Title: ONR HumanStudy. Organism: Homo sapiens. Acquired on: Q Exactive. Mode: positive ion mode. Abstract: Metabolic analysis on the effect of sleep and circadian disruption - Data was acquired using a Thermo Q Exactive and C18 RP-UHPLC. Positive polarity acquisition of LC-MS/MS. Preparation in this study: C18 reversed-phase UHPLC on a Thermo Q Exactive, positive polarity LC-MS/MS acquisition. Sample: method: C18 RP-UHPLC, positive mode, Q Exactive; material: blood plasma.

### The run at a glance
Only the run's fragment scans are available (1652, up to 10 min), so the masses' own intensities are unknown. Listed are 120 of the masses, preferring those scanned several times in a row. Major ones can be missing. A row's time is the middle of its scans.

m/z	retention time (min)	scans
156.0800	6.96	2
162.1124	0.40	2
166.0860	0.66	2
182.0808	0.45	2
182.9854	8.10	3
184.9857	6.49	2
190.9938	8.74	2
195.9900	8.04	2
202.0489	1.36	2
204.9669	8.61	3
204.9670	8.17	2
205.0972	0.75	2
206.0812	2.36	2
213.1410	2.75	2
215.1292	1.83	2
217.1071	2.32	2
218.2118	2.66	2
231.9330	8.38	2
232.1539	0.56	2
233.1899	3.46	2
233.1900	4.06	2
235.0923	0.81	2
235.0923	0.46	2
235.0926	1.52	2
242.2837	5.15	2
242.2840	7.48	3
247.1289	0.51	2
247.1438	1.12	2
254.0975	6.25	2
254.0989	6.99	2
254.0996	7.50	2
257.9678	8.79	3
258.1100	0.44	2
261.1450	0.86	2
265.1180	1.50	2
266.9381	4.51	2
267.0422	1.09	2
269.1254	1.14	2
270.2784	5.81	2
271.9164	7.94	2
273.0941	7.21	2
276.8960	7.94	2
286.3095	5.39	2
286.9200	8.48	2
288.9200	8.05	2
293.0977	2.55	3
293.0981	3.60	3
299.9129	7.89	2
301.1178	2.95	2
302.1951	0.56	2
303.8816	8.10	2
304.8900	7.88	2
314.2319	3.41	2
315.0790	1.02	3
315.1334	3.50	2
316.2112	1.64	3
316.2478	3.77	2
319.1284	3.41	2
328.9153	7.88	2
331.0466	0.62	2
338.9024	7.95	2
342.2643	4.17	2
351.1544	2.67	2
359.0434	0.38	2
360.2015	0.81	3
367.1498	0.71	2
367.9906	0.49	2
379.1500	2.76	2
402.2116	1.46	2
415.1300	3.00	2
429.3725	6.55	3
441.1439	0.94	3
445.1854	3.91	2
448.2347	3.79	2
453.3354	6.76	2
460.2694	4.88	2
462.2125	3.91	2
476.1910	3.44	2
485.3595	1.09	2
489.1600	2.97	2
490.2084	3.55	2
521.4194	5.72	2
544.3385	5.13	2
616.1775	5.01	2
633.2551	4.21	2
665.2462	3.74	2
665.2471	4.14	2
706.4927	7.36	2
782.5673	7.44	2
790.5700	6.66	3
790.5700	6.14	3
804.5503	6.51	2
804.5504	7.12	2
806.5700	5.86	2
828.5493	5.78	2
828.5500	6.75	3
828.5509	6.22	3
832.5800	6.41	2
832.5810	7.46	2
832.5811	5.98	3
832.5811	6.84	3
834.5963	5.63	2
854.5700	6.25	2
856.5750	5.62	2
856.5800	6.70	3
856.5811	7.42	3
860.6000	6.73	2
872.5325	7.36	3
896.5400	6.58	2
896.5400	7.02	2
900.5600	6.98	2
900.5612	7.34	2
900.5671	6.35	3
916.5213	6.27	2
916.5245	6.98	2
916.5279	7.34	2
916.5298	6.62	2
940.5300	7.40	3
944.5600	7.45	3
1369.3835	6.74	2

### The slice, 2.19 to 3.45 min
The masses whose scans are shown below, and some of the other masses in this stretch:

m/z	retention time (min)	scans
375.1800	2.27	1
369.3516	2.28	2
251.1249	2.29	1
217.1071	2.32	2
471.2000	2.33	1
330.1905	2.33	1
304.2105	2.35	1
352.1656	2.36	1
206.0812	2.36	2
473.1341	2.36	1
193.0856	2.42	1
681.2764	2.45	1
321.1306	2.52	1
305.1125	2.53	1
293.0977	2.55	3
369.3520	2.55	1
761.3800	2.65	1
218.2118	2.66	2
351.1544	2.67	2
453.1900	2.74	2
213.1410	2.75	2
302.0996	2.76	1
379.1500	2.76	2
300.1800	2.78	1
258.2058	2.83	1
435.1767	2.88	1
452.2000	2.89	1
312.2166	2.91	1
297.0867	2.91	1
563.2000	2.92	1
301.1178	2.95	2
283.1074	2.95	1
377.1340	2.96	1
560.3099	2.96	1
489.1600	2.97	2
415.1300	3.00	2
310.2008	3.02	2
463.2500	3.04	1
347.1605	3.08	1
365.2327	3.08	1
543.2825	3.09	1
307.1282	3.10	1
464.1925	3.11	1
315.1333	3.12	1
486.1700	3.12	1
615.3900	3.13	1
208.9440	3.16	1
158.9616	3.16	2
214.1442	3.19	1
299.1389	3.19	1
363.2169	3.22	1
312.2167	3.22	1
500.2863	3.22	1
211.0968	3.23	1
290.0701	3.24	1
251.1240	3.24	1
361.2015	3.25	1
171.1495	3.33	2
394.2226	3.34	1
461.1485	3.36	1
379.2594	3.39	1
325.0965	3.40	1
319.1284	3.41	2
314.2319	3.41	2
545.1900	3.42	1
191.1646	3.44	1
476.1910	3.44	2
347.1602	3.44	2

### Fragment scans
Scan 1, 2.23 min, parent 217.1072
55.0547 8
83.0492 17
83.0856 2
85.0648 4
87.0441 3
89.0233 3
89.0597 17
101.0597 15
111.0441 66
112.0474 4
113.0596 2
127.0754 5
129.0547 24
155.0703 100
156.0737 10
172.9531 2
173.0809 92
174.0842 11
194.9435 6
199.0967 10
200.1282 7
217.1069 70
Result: The ion is C10H17O5+. (p = 0.99).
Peaks: m/z 217.1069 C10H17O5+ precursor; m/z 199.0967 C10H15O4+ (H2O lost); m/z 173.0809 C8H13O4+ (C2H4O lost); m/z 155.0703 C8H11O3+ (C2H6O2 lost); m/z 129.0547 C6H9O3+ (C4H8O2 lost); m/z 127.0754 C7H11O2+ (C3H6O3 lost); m/z 111.0441 C6H7O2+; m/z 101.0597 C5H9O2+; m/z 89.0597 C4H9O2+; m/z 83.0492 C5H7O+; m/z 55.0547 C4H7+

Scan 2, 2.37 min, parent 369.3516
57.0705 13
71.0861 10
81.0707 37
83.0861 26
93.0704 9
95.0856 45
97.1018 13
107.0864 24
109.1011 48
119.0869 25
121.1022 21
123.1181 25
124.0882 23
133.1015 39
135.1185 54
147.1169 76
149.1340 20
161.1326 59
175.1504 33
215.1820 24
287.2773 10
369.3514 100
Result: The ion is C27H45+. (p = 1.00). Class: Steroids and steroid derivatives.
Candidates, with the chance of each: Cholestan-3-One, CC(C)CCCC(C)C1CCC2C3CCC4CC(=O)CCC4(C)C3CCC12C as [M+H-H2O]+: 0.18; 5-beta-cholestan-3-beta,6-beta-diol, CC(C)CCCC(C)C1CCC2C3CC(O)C4CC(O)CCC4(C)C3CCC12C as [M+H-2H2O]+: 0.07; 5beta-cholestane-3alpha,7alpha-diol, CC(C)CCCC(C)C1CCC2C3C(O)CC4CC(O)CCC4(C)C3CCC12C as [M+H-2H2O]+: 0.06; 5alpha-Hydroxycholesterol, CC(C)CCCC(C)C1CCC2C3CCC4(O)CC(O)CCC4(C)C3CCC12C as [M+H-2H2O]+: 0.06; CC(C)CCCC(C)C1CCC2C3CCC4CC(O)CC(O)C4(C)C3CCC12C as [M+H-2H2O]+: 0.05; none of these: 0.58
Peaks: m/z 369.3514 C27H45+ precursor; m/z 161.1326 C12H17+; m/z 147.1169 C11H15+; m/z 133.1015 C10H13+; m/z 109.1011 C8H13+; m/z 107.0864 C8H11+; m/z 97.1018 C7H13+; m/z 95.0856 C7H11+; m/z 93.0704 C7H9+; m/z 83.0861 C6H11+; m/z 81.0707 C6H9+; m/z 71.0861 C5H11+; m/z 57.0705 C4H9+

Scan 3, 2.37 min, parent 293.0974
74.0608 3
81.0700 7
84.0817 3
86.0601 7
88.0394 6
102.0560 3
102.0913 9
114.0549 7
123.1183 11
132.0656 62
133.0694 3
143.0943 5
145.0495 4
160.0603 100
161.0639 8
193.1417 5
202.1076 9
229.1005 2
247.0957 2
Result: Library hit: EDTA; C10H16N2O8; [M+H]+; O=C(O)CN(CCN(CC(=O)O)CC(=O)O)CC(=O)O. Compound class: Organic acids and derivatives / Carboxylic acids and derivatives.
Peaks: m/z 160.0603 C6H10NO4+; m/z 132.0656 C5H10NO3+; m/z 114.0549 C5H8NO2+; m/z 88.0394 C3H6NO2+; m/z 86.0601 C4H8NO+; m/z 74.0608 C3H8NO+

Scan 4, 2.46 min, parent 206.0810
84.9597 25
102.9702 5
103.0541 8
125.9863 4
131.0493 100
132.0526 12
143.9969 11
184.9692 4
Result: The ion is C11H12NO3+. (p = 0.97).
Peaks: m/z 131.0493 C9H7O+ (C2H5NO2 lost); m/z 103.0541 C8H7+

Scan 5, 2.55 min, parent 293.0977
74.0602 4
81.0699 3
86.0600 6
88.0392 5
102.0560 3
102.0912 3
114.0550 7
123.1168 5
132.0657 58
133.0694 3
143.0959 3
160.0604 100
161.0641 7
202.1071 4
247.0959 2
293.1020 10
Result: Putatively EDTA (C10H16N2O8, [M+H]+): O=C(O)CN(CCN(CC(=O)O)CC(=O)O)CC(=O)O. Class: Organic acids and derivatives / Carboxylic acids and derivatives.
Peaks: m/z 160.0604 C6H10NO4+; m/z 132.0657 C5H10NO3+; m/z 114.0550 C5H8NO2+; m/z 88.0392 C3H6NO2+; m/z 86.0600 C4H8NO+; m/z 74.0602 C3H8NO+

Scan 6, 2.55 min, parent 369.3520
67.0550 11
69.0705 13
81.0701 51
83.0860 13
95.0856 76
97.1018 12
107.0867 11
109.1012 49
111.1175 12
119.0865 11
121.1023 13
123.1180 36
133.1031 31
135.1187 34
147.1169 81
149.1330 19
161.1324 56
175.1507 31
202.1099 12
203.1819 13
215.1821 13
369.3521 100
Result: Formula only (level 4): ion C27H45+; adduct uncertain.
Peaks: m/z 369.3521 C27H45+ precursor; m/z 161.1324 C12H17+; m/z 149.1330 C11H17+; m/z 147.1169 C11H15+; m/z 111.1175 C8H15+; m/z 109.1012 C8H13+; m/z 97.1018 C7H13+; m/z 95.0856 C7H11+; m/z 83.0860 C6H11+; m/z 81.0701 C6H9+; m/z 69.0705 C5H9+; m/z 67.0550 C5H7+

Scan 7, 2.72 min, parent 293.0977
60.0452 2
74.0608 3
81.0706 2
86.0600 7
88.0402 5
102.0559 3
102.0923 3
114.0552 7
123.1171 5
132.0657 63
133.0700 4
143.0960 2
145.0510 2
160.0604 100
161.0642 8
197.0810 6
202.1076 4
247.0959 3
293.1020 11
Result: [M+H]+ of EDTA (C10H16N2O8); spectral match. O=C(O)CN(CCN(CC(=O)O)CC(=O)O)CC(=O)O.
Peaks: m/z 160.0604 C6H10NO4+; m/z 132.0657 C5H10NO3+; m/z 114.0552 C5H8NO2+; m/z 102.0559 C4H8NO2+; m/z 88.0402 C3H6NO2+; m/z 86.0600 C4H8NO+; m/z 74.0608 C3H8NO+; m/z 60.0452 C2H6NO+

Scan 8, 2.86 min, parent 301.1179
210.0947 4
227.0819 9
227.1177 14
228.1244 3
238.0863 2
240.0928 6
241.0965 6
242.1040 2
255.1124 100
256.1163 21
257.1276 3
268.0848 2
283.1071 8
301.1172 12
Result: The ion is C16H17N2O4+. (p = 1.00).
Peaks: m/z 301.1172 C16H17N2O4+ precursor; m/z 283.1071 C16H15N2O3+ (H2O lost); m/z 255.1124 C15H15N2O2+ (CH2O2 lost); m/z 241.0965 C14H13N2O2+ (C2H4O2 lost); m/z 227.1177 C14H15N2O+ (C2H2O3 lost); m/z 227.0819 C13H11N2O2+ (C3H6O2 lost)

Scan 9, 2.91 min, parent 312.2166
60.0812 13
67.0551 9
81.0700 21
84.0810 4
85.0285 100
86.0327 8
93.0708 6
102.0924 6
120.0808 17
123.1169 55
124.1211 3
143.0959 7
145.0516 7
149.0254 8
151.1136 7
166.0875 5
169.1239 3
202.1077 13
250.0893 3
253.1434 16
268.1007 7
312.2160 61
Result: CAR 10:2, C17H29NO4, [M+H]+; acylcarnitine by its class-specific fragments.
Peaks: m/z 312.2160 C17H30NO4+ precursor; m/z 253.1434 C14H21O4+ (C3H9N lost); m/z 202.1077 C9H16NO4+; m/z 123.1169 C9H15+; m/z 120.0808 C8H10N+; m/z 93.0708 C7H9+; m/z 85.0285 C4H5O2+; m/z 84.0810 C5H10N+; m/z 81.0700 C6H9+; m/z 67.0551 C5H7+; m/z 60.0812 C3H10N+

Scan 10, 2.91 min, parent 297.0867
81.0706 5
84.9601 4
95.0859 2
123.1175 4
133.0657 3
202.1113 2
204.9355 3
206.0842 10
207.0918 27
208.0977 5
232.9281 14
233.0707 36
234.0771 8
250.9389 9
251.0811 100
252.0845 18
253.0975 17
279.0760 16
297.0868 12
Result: Ion C16H13N2O4+, likely [M+H]+ of C16H12N2O4; structure open. (p = 0.85).
Candidates for C16H12N2O4 [M+H]+, with the chance of each: O=C(O)Cc1cccc2nc3c(CC(=O)O)cccc3nc12 (in silico): 0.17; 2-[9-(carboxymethyl)-1,10-phenanthrolin-2-yl]acetic acid, O=C(O)Cc1ccc2ccc3ccc(CC(=O)O)nc3c2n1: 0.09; none of these: 0.74
Peaks: m/z 297.0868 C16H13N2O4+ precursor; m/z 279.0760 C16H11N2O3+ (H2O lost); m/z 253.0975 C15H13N2O2+ (CO2 lost); m/z 251.0811 C15H11N2O2+ (CH2O2 lost); m/z 233.0707 C15H9N2O+ (CH2O2 + H2O lost); m/z 207.0918 C14H11N2+ (C2H2O4 lost)

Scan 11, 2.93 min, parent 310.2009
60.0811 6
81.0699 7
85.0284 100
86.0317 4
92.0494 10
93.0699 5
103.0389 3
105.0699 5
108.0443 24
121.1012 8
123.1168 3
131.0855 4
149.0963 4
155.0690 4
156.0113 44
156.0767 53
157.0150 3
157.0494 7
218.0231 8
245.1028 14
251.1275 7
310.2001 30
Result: Fragments are those of a acylcarnitine. Mass fits CAR 10:3, C17H27NO4, as [M+H]+.
Peaks: m/z 310.2001 C17H28NO4+ precursor; m/z 251.1275 C14H19O4+ (C3H9N lost); m/z 157.0494 C7H9O4+; m/z 131.0855 C10H11+; m/z 121.1012 C9H13+; m/z 108.0443 C6H6NO+; m/z 105.0699 C8H9+; m/z 93.0699 C7H9+; m/z 92.0494 C6H6N+; m/z 85.0284 C4H5O2+; m/z 81.0699 C6H9+; m/z 60.0811 C3H10N+

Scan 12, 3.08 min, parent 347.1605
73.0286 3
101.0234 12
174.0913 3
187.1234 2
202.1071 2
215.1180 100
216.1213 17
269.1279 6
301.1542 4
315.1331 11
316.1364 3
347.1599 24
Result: Ion C18H23N2O5+, likely [M+H]+ of C18H22N2O5; structure open. (p = 0.91).
Peaks: m/z 347.1599 C18H23N2O5+ precursor; m/z 315.1331 C17H19N2O4+ (CH4O lost); m/z 269.1279 C16H17N2O2+ (C2H6O3 lost); m/z 215.1180 C13H15N2O+; m/z 101.0234 C4H5O3+

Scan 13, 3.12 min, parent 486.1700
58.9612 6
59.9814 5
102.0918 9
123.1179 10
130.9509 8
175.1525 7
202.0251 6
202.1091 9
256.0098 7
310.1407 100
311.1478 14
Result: Ion formula probably C23H29NNaO9+. This ion alone may not settle the call. (p = 0.57).
Peaks: m/z 310.1407 C17H21NNaO3+; m/z 256.0098 C9H6NO8+; m/z 102.0918 C5H12NO+

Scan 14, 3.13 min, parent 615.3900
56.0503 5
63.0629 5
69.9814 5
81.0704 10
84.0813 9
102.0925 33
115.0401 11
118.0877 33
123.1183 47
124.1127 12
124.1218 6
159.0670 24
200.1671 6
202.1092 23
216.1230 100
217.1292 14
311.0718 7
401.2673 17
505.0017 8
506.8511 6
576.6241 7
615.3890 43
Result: Small ions: 124.1127 C8H14N+, 84.0813 C5H10N+, 81.0704 C6H9+, 56.0503 C3H6N+. Formula: undetermined. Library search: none.

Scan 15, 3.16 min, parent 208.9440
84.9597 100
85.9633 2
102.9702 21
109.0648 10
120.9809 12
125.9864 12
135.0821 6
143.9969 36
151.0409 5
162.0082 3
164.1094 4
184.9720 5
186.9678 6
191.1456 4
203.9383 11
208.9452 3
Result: Likely inorganic or metal-containing ion. (p = 0.80)

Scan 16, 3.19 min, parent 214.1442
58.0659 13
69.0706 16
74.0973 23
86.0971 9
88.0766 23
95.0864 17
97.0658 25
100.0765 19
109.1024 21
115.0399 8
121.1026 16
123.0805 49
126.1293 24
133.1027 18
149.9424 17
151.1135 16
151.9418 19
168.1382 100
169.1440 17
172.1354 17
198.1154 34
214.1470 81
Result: Neutral losses: CH2O2 to 168.1382, C3H9NO2 to 123.0805. Small ions: 123.0805 C8H11O+, 100.0765 C5H10NO+, 95.0864 C7H11+, 88.0766 C4H10NO+, 86.0971 C5H12N+, 74.0973 C4H12N+, 69.0706 C5H9+, 58.0659 C3H8N+. Formula: undetermined. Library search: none.

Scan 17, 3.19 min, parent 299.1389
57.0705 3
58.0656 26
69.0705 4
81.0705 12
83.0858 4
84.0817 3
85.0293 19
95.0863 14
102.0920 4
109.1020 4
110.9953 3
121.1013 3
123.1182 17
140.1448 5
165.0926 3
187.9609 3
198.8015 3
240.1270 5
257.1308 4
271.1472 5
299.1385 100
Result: Ion formula probably C17H19N2O3+. A better scan would help confirm this. (p = 0.70).
Peaks: m/z 299.1385 C17H19N2O3+ precursor; m/z 240.1270 C15H16N2O+•; m/z 121.1013 C9H13+; m/z 109.1020 C8H13+; m/z 102.0920 C5H12NO+; m/z 95.0863 C7H11+; m/z 85.0293 C4H5O2+; m/z 84.0817 C5H10N+; m/z 83.0858 C6H11+; m/z 81.0705 C6H9+; m/z 69.0705 C5H9+; m/z 58.0656 C3H8N+; m/z 57.0705 C4H9+

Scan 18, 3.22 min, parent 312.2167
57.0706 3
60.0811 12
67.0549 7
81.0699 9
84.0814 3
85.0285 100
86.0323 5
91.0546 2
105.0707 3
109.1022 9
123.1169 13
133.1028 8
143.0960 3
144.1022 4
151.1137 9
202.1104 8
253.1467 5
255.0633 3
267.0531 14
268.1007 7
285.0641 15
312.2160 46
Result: Ion formula probably C17H30NO4+. (p = 0.69). Class: Fatty Acyls.
Peaks: m/z 312.2160 C17H30NO4+ precursor; m/z 123.1169 C9H15+; m/z 85.0285 C4H5O2+; m/z 81.0699 C6H9+; m/z 67.0549 C5H7+; m/z 60.0811 C3H10N+

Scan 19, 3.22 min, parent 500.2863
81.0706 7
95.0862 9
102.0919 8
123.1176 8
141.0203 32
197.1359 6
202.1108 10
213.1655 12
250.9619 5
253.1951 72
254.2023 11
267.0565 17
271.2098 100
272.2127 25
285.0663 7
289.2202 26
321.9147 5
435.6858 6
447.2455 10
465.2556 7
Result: The ion is C25H42NO9+.

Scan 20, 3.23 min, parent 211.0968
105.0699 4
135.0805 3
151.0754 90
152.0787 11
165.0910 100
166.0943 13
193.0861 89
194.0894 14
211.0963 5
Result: Tentatively 3-(3,5-dimethoxyphenyl)propanoic acid, COc1cc(CCC(=O)O)cc(OC)c1 or a related isomer (C11H14O4, [M+H]+). (p = 0.51). Class: Phenylpropanoic acids.
Candidates for C11H14O4 [M+H]+, with the chance of each: 3-(3,5-dimethoxyphenyl)propanoic acid, COc1cc(CCC(=O)O)cc(OC)c1: 0.38; none of these: 0.62
Peaks: m/z 211.0963 C11H15O4+ precursor; m/z 193.0861 C11H13O3+ (H2O lost); m/z 165.0910 C10H13O2+ (CH2O2 lost); m/z 151.0754 C9H11O2+ (C2H4O2 lost); m/z 105.0699 C8H9+

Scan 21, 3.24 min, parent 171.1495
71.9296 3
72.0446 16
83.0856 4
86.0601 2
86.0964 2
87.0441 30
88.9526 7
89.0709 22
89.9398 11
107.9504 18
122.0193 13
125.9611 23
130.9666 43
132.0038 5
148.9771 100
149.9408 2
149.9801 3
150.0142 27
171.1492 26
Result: Ion formula probably C9H19N2O+. Some main peaks are unassigned, so the spectrum may be mixed.

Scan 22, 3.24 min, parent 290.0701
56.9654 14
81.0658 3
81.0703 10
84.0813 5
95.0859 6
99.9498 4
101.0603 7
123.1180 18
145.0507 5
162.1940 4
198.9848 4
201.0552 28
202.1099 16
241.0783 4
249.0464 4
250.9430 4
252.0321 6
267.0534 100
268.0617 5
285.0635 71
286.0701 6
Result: Small ions: 101.0603 C5H9O2+, 95.0859 C7H11+, 81.0703 C6H9+. Formula: undetermined. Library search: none.

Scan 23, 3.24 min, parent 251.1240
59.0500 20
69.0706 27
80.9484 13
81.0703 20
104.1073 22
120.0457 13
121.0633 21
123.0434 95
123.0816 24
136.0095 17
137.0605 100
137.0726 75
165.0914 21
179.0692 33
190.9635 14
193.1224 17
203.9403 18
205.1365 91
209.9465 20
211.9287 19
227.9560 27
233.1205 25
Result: Small ions: 104.1073 C5H14NO+, 81.0703 C6H9+, 59.0500 C3H7O+. Formula: undetermined. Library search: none.

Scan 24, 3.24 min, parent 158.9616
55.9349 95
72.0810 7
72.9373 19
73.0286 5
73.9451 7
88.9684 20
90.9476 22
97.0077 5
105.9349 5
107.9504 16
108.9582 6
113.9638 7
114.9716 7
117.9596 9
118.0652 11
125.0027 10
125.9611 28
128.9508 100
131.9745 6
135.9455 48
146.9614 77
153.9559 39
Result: Likely salt cluster ion. (p = 0.80)

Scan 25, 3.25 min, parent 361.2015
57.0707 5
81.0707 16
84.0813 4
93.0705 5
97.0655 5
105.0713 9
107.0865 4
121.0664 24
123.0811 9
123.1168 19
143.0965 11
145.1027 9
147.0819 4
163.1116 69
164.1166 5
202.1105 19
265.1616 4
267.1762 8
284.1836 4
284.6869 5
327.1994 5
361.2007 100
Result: Tentatively Cortisone, CC12CCC(=O)C=C1CCC1C2C(=O)CC2(C)C1CCC2(O)C(=O)CO (C21H28O5, [M+H]+). (p = 0.54).
Candidates for C21H28O5 [M+H]+, with the chance of each: Cortisone, CC12CCC(=O)C=C1CCC1C2C(=O)CC2(C)C1CCC2(O)C(=O)CO: 0.54; aldosterone hemiacetal, CC12CCC(=O)C=C1CCC1C2C2CC3(C(O)O2)C(C(=O)CO)CCC13: 0.07; Cinerin ii, CC=CCC1=C(C)C(OC(=O)C2C(C=C(C)C(=O)OC)C2(C)C)CC1=O: 0.04; CC12CCC(=O)C=C1CCC1C2C(=O)CC2(CO)C(C(=O)CO)CCC12 (in silico): 0.03; none of these: 0.32
Peaks: m/z 361.2007 C21H29O5+ precursor; m/z 163.1116 C11H15O+; m/z 123.1168 C9H15+; m/z 123.0811 C8H11O+; m/z 107.0865 C8H11+; m/z 97.0655 C6H9O+; m/z 93.0705 C7H9+; m/z 81.0707 C6H9+; m/z 57.0707 C4H9+

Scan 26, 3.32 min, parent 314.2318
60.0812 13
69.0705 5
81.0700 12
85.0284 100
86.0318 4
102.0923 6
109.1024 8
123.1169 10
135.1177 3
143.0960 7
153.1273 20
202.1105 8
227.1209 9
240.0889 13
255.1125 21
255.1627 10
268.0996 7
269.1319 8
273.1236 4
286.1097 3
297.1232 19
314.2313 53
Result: The ion is C17H32NO4+. (p = 0.99).
Peaks: m/z 314.2313 C17H32NO4+ precursor; m/z 153.1273 C10H17O+; m/z 123.1169 C9H15+; m/z 85.0284 C4H5O2+; m/z 81.0700 C6H9+; m/z 69.0705 C5H9+; m/z 60.0812 C3H10N+

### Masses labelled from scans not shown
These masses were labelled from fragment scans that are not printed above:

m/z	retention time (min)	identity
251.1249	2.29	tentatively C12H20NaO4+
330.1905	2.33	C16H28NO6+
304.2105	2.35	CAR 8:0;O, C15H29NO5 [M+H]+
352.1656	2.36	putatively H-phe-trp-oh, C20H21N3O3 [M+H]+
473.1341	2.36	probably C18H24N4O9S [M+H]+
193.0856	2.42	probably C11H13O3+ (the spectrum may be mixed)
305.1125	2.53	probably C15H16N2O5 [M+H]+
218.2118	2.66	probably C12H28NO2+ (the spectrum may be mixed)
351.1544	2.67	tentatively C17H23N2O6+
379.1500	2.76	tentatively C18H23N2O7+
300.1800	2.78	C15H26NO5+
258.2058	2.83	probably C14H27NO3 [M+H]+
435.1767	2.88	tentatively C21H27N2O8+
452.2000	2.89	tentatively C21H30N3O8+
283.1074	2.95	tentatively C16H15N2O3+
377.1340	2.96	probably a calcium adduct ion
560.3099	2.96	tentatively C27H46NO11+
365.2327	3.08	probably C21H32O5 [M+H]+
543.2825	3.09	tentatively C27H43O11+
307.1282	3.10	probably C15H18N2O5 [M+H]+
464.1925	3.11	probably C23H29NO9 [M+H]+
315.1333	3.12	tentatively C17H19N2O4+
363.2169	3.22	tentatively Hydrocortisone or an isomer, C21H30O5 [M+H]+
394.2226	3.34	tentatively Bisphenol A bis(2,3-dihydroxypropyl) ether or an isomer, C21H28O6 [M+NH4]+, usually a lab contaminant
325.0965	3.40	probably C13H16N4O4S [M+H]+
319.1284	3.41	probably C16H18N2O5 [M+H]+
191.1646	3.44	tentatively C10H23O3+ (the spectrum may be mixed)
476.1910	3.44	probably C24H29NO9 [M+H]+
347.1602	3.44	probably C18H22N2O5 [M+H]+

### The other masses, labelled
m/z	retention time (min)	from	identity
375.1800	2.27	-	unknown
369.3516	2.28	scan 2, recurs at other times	C27H45+ (perhaps background, or a peak's tail)
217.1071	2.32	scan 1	C10H17O5+
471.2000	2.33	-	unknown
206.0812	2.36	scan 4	C11H12NO3+
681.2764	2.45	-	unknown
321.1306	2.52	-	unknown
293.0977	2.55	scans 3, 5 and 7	putatively EDTA, C10H16N2O8 [M+H]+, usually a lab contaminant
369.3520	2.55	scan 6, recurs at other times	C27H45+ (perhaps background, or a peak's tail)
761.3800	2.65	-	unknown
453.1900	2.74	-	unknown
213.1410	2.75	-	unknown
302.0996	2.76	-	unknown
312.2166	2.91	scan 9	CAR 10:2, C17H29NO4 [M+H]+
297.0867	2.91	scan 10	probably C16H12N2O4 [M+H]+
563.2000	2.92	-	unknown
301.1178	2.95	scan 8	C16H17N2O4+
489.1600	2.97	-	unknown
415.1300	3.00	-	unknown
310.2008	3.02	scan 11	CAR 10:3, C17H27NO4 [M+H]+
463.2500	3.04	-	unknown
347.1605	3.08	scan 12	probably C18H22N2O5 [M+H]+
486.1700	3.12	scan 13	tentatively C23H29NNaO9+
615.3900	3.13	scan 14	unknown
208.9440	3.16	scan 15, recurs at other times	probably an inorganic or metal-containing ion (perhaps background, or a peak's tail)
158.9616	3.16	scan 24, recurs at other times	probably a salt cluster ion (perhaps background, or a peak's tail)
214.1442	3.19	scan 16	unknown
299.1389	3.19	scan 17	tentatively C17H19N2O3+
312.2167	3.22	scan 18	tentatively C17H30NO4+
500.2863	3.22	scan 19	probably C25H42NO9+
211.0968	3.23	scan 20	tentatively 3-(3,5-dimethoxyphenyl)propanoic acid or an isomer, C11H14O4 [M+H]+
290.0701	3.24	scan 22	unknown
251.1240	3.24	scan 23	unknown
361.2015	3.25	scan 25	tentatively Cortisone, C21H28O5 [M+H]+
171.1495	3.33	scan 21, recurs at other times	tentatively C9H19N2O+ (the spectrum may be mixed) (perhaps background, or a peak's tail)
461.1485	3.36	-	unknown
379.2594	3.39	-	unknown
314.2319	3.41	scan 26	C17H32NO4+
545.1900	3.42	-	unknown